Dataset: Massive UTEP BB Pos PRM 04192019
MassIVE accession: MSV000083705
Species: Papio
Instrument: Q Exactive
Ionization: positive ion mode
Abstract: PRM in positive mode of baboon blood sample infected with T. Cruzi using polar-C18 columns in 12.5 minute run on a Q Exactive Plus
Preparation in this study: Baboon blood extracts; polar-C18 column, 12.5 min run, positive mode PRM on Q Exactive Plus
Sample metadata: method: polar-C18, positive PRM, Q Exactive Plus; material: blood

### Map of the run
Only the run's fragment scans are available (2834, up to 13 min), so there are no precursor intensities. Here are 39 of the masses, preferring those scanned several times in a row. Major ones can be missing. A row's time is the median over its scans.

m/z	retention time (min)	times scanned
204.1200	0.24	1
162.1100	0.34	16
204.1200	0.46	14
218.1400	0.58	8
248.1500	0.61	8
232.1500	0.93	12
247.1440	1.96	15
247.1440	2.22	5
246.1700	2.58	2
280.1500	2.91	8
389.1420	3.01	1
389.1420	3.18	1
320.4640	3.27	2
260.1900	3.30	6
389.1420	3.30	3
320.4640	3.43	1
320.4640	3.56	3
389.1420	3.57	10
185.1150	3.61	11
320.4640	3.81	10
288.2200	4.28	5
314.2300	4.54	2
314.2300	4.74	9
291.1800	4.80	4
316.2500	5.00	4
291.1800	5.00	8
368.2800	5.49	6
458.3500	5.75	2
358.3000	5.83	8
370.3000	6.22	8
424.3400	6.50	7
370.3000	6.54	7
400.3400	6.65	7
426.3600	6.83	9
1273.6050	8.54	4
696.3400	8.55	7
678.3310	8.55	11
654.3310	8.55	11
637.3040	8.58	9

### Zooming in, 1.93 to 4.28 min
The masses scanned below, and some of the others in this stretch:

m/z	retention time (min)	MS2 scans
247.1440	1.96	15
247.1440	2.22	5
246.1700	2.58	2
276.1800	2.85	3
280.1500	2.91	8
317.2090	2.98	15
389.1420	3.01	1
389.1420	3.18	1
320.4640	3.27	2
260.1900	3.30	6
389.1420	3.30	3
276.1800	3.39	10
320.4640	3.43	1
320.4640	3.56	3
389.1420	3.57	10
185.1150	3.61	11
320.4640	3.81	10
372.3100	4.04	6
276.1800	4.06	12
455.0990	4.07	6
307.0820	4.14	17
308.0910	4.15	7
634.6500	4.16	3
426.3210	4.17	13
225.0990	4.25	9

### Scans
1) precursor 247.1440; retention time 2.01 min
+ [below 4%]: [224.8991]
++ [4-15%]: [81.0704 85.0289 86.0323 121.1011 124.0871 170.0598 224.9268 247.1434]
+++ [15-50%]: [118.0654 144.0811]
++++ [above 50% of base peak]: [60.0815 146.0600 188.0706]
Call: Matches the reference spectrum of Hypaphorine. Formula C14H18N2O2, ion [M+H]+, structure C(Cc1c[nH]c2ccccc12)(C(=O)[O-])[N+](C)(C)C.
Peak assignments:
- 60.0815 = C3H10N+ protonated trimethylamine
- 118.0654 = C8H8N+
- 144.0811 = C10H10N+
- 146.0600 = C9H8NO+
- 170.0598 = C11H8NO+
- 188.0706 = C11H10NO2+
- 247.1434 = C14H19N2O2+ (precursor)

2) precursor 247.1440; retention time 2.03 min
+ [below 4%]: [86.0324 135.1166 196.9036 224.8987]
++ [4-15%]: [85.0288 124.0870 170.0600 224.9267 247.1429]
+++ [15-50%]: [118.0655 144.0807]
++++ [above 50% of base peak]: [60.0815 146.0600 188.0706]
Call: Putatively Hypaphorine (C14H18N2O2, [M+H]+): C[N+](C)(C)C(Cc1c[nH]c2ccccc12)C(=O)[O-] Isomers are not excluded.
Peak assignments:
- 60.0815 = C3H10N+ protonated trimethylamine
- 118.0655 = C8H8N+
- 144.0807 = C10H10N+
- 146.0600 = C9H8NO+
- 170.0600 = C11H8NO+
- 188.0706 = C11H10NO2+
- 247.1429 = C14H19N2O2+ (precursor)

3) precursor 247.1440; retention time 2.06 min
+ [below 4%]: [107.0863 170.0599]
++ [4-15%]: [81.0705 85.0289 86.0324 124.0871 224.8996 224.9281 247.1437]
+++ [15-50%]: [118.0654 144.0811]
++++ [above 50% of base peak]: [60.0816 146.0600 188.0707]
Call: Putatively Hypaphorine (C14H18N2O2, [M+H]+): c12ccccc1[nH]cc2CC(C(=O)[O-])[N+](C)(C)C.
Peak assignments:
- 60.0816 = C3H10N+ protonated trimethylamine
- 118.0654 = C8H8N+
- 144.0811 = C10H10N+
- 146.0600 = C9H8NO+
- 170.0599 = C11H8NO+
- 188.0707 = C11H10NO2+
- 247.1437 = C14H19N2O2+ (precursor)

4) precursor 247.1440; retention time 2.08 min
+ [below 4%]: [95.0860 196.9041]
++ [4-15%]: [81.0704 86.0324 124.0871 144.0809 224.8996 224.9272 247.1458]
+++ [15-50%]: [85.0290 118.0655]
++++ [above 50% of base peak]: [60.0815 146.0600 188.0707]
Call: [M+H]+ of C14H18N2O2. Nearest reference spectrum Hypaphorine, c1cccc2[nH]cc(CC(C(=O)[O-])[N+](C)(C)C)c12; the fit is partial, so an isomer is as likely. (Organic acids and derivatives > Carboxylic acids and derivatives).
Peak assignments:
- 60.0815 = C3H10N+
- 118.0655 = C8H8N+
- 144.0809 = C10H10N+
- 146.0600 = C9H8NO+
- 188.0707 = C11H10NO2+
- 247.1458 = C14H19N2O2+ (precursor)

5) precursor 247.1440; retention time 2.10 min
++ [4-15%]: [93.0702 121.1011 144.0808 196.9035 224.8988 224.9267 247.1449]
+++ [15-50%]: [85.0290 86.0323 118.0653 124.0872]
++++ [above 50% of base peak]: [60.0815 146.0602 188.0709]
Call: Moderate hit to Hypaphorine, c12ccccc1c(CC(C(=O)[O-])[N+](C)(C)C)c[nH]2; C14H18N2O2 as [M+H]+. The formula is firmer than the structure. Belongs to Organic acids and derivatives > Carboxylic acids and derivatives.
Peak assignments:
- 60.0815 = C3H10N+
- 118.0653 = C8H8N+
- 144.0808 = C10H10N+
- 146.0602 = C9H8NO+
- 188.0709 = C11H10NO2+
- 247.1449 = C14H19N2O2+ (precursor)

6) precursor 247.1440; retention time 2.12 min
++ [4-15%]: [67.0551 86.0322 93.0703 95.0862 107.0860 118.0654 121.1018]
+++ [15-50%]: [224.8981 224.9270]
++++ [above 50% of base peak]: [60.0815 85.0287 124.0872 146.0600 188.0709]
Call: The ion is C14H19N2O2+. (p = 1.00).
Peak assignments:
- 60.0815 = C3H10N+
- 67.0551 = C5H7+
- 85.0287 = C4H5O2+
- 93.0703 = C7H9+
- 95.0862 = C7H11+
- 107.0860 = C8H11+
- 118.0654 = C8H8N+
- 121.1018 = C9H13+
- 146.0600 = C9H8NO+
- 188.0709 = C11H10NO2+

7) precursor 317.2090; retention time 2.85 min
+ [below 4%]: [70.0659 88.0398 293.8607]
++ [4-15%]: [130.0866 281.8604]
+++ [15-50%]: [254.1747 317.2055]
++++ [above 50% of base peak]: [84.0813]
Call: C15H29N2O5+; most likely C15H28N2O5 as [M+H]+. No structure assigned. (p = 0.98). Class: Carboxylic acids and derivatives.
Candidates for C15H28N2O5 [M+H]+, with the chance of each:
- 0.34 9-[[(5S)-5-amino-5-carboxypentyl]amino]-9-oxononanoic acid, NC(CCCCNC(=O)CCCCCCCC(=O)O)C(=O)O
- 0.13 9-[[(1S)-5-amino-1-carboxypentyl]amino]-9-oxononanoic acid, NCCCCC(NC(=O)CCCCCCCC(=O)O)C(=O)O (in silico)
- 0.53 none of these
Peak assignments:
- 84.0813 = C5H10N+
- 130.0866 = C6H12NO2+
- 254.1747 = C14H24NO3+
- 317.2055 = C15H29N2O5+ (precursor)

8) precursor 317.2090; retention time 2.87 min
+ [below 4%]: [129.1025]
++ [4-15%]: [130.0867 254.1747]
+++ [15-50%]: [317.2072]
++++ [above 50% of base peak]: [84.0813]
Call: C15H29N2O5+; most likely C15H28N2O5 as [M+H]+. No structure assigned. (p = 1.00). Class: Carboxylic acids and derivatives.
Candidates for C15H28N2O5 [M+H]+, with the chance of each:
- 0.34 9-[[(5S)-5-amino-5-carboxypentyl]amino]-9-oxononanoic acid, NC(CCCCNC(=O)CCCCCCCC(=O)O)C(=O)O
- 0.13 9-[[(1S)-5-amino-1-carboxypentyl]amino]-9-oxononanoic acid, NCCCCC(NC(=O)CCCCCCCC(=O)O)C(=O)O (in silico)
- 0.53 none of these
Peak assignments:
- 84.0813 = C5H10N+
- 130.0867 = C6H12NO2+
- 254.1747 = C14H24NO3+
- 317.2072 = C15H29N2O5+ (precursor)

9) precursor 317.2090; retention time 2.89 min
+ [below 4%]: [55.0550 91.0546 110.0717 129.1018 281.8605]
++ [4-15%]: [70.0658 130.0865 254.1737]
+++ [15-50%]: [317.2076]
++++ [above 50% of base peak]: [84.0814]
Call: C15H29N2O5+; most likely C15H28N2O5 as [M+H]+. No structure assigned. (p = 0.99). Class: Carboxylic acids and derivatives.
Candidates for C15H28N2O5 [M+H]+, with the chance of each:
- 0.34 9-[[(5S)-5-amino-5-carboxypentyl]amino]-9-oxononanoic acid, NC(CCCCNC(=O)CCCCCCCC(=O)O)C(=O)O
- 0.13 9-[[(1S)-5-amino-1-carboxypentyl]amino]-9-oxononanoic acid, NCCCCC(NC(=O)CCCCCCCC(=O)O)C(=O)O (in silico)
- 0.53 none of these
Peak assignments:
- 70.0658 = C4H8N+
- 84.0814 = C5H10N+
- 130.0865 = C6H12NO2+
- 254.1737 = C14H24NO3+
- 317.2076 = C15H29N2O5+ (precursor)

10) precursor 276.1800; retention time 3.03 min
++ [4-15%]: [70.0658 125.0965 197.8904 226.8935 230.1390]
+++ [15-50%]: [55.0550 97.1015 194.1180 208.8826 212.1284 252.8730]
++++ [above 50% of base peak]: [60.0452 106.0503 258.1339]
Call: C13H26NO5+; most likely C13H25NO5 as [M+H]+. No structure assigned. (p = 0.95).
Candidates for C13H25NO5 [M+H]+, with the chance of each:
- 0.23 3-hydroxydecanoyl serine, CCCCCCCC(O)CC(=O)NC(CO)C(=O)O
- 0.77 none of these
Peak assignments:
- 55.0550 = C4H7+
- 60.0452 = C2H6NO+
- 70.0658 = C4H8N+
- 97.1015 = C7H13+
- 106.0503 = C3H8NO3+
- 125.0965 = C8H13O+
- 194.1180 = C11H16NO2+
- 212.1284 = C11H18NO3+
- 230.1390 = C11H20NO4+

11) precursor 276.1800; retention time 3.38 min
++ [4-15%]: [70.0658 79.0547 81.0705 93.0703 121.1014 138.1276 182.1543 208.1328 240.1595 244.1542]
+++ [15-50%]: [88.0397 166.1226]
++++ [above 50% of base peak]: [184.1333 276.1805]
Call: C13H26NO5+; most likely C13H25NO5 as [M+H]+. No structure assigned. (p = 0.97).
Peak assignments:
- 70.0658 = C4H8N+
- 79.0547 = C6H7+
- 81.0705 = C6H9+
- 88.0397 = C3H6NO2+
- 93.0703 = C7H9+
- 121.1014 = C9H13+
- 138.1276 = C9H16N+
- 166.1226 = C10H16NO+
- 182.1543 = C11H20NO+
- 184.1333 = C10H18NO2+
- 208.1328 = C12H18NO2+
- 240.1595 = C13H22NO3+
- 244.1542 = C12H22NO4+
- 276.1805 = C13H26NO5+ (precursor)

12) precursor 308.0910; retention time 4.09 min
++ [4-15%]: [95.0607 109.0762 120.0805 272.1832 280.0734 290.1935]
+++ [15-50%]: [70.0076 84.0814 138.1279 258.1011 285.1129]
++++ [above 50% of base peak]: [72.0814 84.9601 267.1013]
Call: Fragments with one fitting formula: 138.1279 C9H16N+, 109.0762 C6H9N2+, 95.0607 C5H7N2+, 84.0814 C5H10N+, 72.0814 C4H10N+.

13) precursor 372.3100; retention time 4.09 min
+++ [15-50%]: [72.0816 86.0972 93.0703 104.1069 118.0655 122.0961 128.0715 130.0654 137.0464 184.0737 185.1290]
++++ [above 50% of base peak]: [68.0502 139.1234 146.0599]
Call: Tentative composition C21H42NO4+. A better scan would help confirm this. (p = 0.88).
Peak assignments:
- 68.0502 = C4H6N+
- 72.0816 = C4H10N+
- 86.0972 = C5H12N+
- 93.0703 = C7H9+
- 104.1069 = C5H14NO+
- 118.0655 = C8H8N+
- 122.0961 = C8H12N+
- 128.0715 = C6H10NO2+
- 130.0654 = C9H8N+

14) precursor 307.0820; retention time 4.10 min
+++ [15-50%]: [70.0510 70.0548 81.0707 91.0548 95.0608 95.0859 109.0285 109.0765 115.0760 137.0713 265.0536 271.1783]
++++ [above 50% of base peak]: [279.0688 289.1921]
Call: Tentative composition C15H15O7+. A better scan would help confirm this.

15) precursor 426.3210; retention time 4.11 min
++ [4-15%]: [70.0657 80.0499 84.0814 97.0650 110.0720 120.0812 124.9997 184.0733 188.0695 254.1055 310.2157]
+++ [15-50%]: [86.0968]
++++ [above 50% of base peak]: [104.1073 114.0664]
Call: Formula candidates: C24H44NO5+, score 0.70. Assuming C24H44NO5+: fragments: 310.2157 C21H28NO+, 188.0695 C11H10NO2+, 97.0650 C6H9O+.

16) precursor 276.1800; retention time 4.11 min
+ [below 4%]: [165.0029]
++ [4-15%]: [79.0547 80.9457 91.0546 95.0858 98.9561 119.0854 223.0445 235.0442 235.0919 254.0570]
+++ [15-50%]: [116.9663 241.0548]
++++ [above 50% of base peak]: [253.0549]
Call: Fragments with one fitting formula: 95.0858 C7H11+, 91.0546 C7H7+, 79.0547 C6H7+.

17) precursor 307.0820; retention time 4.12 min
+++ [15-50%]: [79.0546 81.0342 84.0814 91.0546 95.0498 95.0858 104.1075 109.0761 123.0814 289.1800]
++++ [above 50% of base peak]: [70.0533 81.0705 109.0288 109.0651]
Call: Tentative composition C16H11N4O3+. A better scan would help confirm this.

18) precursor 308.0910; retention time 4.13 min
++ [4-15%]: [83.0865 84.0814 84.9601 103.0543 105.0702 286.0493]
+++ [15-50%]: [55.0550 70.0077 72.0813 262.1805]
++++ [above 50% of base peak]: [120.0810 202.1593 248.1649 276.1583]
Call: Fragments with one fitting formula: 120.0810 C8H10N+, 105.0702 C8H9+, 103.0543 C8H7+, 84.0814 C5H10N+, 83.0865 C6H11+, 72.0813 C4H10N+, 55.0550 C4H7+.

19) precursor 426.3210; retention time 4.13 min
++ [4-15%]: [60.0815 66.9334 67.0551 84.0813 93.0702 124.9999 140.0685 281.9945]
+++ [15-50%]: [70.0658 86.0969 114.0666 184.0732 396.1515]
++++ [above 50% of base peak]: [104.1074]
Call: Fragments with one fitting formula: 104.1074 C5H14NO+, 86.0969 C5H12N+, 84.0813 C5H10N+, 70.0658 C4H8N+, 60.0815 C3H10N+.

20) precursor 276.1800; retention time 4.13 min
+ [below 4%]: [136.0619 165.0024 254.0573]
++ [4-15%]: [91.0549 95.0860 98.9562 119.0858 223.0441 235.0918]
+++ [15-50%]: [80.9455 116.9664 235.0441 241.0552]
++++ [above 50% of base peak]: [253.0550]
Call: Fragments with one fitting formula: 119.0858 C9H11+, 95.0860 C7H11+, 91.0549 C7H7+.

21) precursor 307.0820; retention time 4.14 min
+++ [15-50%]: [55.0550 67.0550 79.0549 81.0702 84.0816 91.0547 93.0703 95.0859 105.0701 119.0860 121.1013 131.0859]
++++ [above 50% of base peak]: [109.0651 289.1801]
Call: Fragments with one fitting formula: 131.0859 C10H11+, 121.1013 C9H13+, 119.0860 C9H11+, 105.0701 C8H9+, 95.0859 C7H11+, 93.0703 C7H9+, 91.0547 C7H7+, 84.0816 C5H10N+, 81.0702 C6H9+, 79.0549 C6H7+, 67.0550 C5H7+, 55.0550 C4H7+.

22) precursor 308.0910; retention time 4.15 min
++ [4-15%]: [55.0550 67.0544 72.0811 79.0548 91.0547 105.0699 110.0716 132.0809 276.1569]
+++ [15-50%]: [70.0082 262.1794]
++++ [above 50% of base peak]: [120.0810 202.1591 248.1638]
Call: Fragments with one fitting formula: 132.0809 C9H10N+, 120.0810 C8H10N+, 91.0547 C7H7+, 79.0548 C6H7+, 72.0811 C4H10N+, 67.0544 C5H7+, 55.0550 C4H7+.

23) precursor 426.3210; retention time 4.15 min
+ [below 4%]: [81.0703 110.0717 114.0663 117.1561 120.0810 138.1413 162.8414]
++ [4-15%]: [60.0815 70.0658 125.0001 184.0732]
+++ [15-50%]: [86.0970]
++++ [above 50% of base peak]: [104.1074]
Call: Fragments with one fitting formula: 104.1074 C5H14NO+, 86.0970 C5H12N+, 60.0815 C3H10N+.

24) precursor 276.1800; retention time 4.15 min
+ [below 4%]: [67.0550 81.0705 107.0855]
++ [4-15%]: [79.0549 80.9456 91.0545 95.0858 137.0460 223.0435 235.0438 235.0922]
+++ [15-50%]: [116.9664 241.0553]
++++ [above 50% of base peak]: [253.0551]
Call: Fragments with one fitting formula: 95.0858 C7H11+, 91.0545 C7H7+, 79.0549 C6H7+.

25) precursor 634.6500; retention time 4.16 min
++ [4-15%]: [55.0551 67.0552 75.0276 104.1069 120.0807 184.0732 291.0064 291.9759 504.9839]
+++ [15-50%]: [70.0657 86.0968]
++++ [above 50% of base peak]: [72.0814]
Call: Level 4: C42H84NO2+.
Peak assignments:
- 55.0551 = C4H7+
- 67.0552 = C5H7+
- 70.0657 = C4H8N+
- 72.0814 = C4H10N+
- 86.0968 = C5H12N+
- 104.1069 = C5H14NO+
- 120.0807 = C8H10N+

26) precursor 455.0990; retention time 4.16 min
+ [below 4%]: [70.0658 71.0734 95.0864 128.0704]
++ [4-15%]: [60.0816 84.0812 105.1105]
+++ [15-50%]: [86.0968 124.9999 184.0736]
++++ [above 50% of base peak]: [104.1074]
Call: Fragments with one fitting formula: 104.1074 C5H14NO+, 86.0968 C5H12N+, 84.0812 C5H10N+, 60.0816 C3H10N+.

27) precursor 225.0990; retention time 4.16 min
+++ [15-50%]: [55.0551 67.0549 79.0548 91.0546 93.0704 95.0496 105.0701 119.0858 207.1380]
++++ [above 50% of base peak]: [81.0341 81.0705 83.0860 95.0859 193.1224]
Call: Fragments with one fitting formula: 119.0858 C9H11+, 105.0701 C8H9+, 95.0859 C7H11+, 93.0704 C7H9+, 91.0546 C7H7+, 83.0860 C6H11+, 81.0705 C6H9+, 79.0548 C6H7+, 67.0549 C5H7+, 55.0551 C4H7+.

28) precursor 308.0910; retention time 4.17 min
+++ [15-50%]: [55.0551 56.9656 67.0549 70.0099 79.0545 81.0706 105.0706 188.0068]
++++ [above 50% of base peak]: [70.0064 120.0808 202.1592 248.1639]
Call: Fragments with one fitting formula: 105.0706 C8H9+, 81.0706 C6H9+, 79.0545 C6H7+, 67.0549 C5H7+, 55.0551 C4H7+.

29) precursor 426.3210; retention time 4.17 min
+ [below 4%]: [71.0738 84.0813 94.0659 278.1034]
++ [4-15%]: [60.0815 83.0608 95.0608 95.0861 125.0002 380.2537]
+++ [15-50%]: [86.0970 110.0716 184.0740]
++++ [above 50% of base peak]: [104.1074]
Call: Fragments with one fitting formula: 104.1074 C5H14NO+, 95.0861 C7H11+, 86.0970 C5H12N+, 83.0608 C4H7N2+, 60.0815 C3H10N+.

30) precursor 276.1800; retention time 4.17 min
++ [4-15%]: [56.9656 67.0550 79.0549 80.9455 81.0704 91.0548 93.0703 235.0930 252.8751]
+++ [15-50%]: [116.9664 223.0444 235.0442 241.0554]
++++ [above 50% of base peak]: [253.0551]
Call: Fragments with one fitting formula: 93.0703 C7H9+, 91.0548 C7H7+, 81.0704 C6H9+, 79.0549 C6H7+, 67.0550 C5H7+.

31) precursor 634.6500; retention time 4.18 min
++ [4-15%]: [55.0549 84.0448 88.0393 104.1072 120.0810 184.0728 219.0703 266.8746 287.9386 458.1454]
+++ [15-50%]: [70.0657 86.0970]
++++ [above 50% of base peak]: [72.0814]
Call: Formula candidates: C42H84NO2+, score 0.89. Assuming C42H84NO2+: fragments: 120.0810 C8H10N+, 104.1072 C5H14NO+, 88.0393 C3H6NO2+, 86.0970 C5H12N+, 84.0448 C4H6NO+, 72.0814 C4H10N+, 70.0657 C4H8N+, 55.0549 C4H7+.

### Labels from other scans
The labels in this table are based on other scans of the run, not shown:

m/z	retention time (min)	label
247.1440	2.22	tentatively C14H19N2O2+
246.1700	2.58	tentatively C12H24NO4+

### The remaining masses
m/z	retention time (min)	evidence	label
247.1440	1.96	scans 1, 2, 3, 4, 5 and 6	putatively Hypaphorine, C14H18N2O2 [M+H]+
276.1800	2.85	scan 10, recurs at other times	probably C13H25NO5 [M+H]+ (perhaps background, or a peak's tail)
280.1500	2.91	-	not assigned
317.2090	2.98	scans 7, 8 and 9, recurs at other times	probably C15H28N2O5 [M+H]+ (perhaps background, or a peak's tail)
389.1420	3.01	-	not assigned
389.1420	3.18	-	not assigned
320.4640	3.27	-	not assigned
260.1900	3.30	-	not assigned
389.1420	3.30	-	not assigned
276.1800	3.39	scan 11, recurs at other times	probably C13H25NO5 [M+H]+ (perhaps background, or a peak's tail)
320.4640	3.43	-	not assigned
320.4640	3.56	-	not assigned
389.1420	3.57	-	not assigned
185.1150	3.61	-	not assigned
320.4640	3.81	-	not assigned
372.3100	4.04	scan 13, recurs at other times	tentatively C21H42NO4+ (perhaps background, or a peak's tail)
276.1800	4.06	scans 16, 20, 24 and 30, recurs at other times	not assigned (perhaps background, or a peak's tail)
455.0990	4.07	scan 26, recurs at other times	not assigned (perhaps background, or a peak's tail)
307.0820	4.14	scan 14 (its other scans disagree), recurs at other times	tentatively C15H15O7+ (perhaps background, or a peak's tail)
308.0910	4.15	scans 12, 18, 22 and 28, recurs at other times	not assigned (perhaps background, or a peak's tail)
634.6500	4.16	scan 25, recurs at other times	C42H84NO2+ (perhaps background, or a peak's tail)
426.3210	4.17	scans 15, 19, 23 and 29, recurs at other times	not assigned (perhaps background, or a peak's tail)
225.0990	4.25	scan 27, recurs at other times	not assigned (perhaps background, or a peak's tail)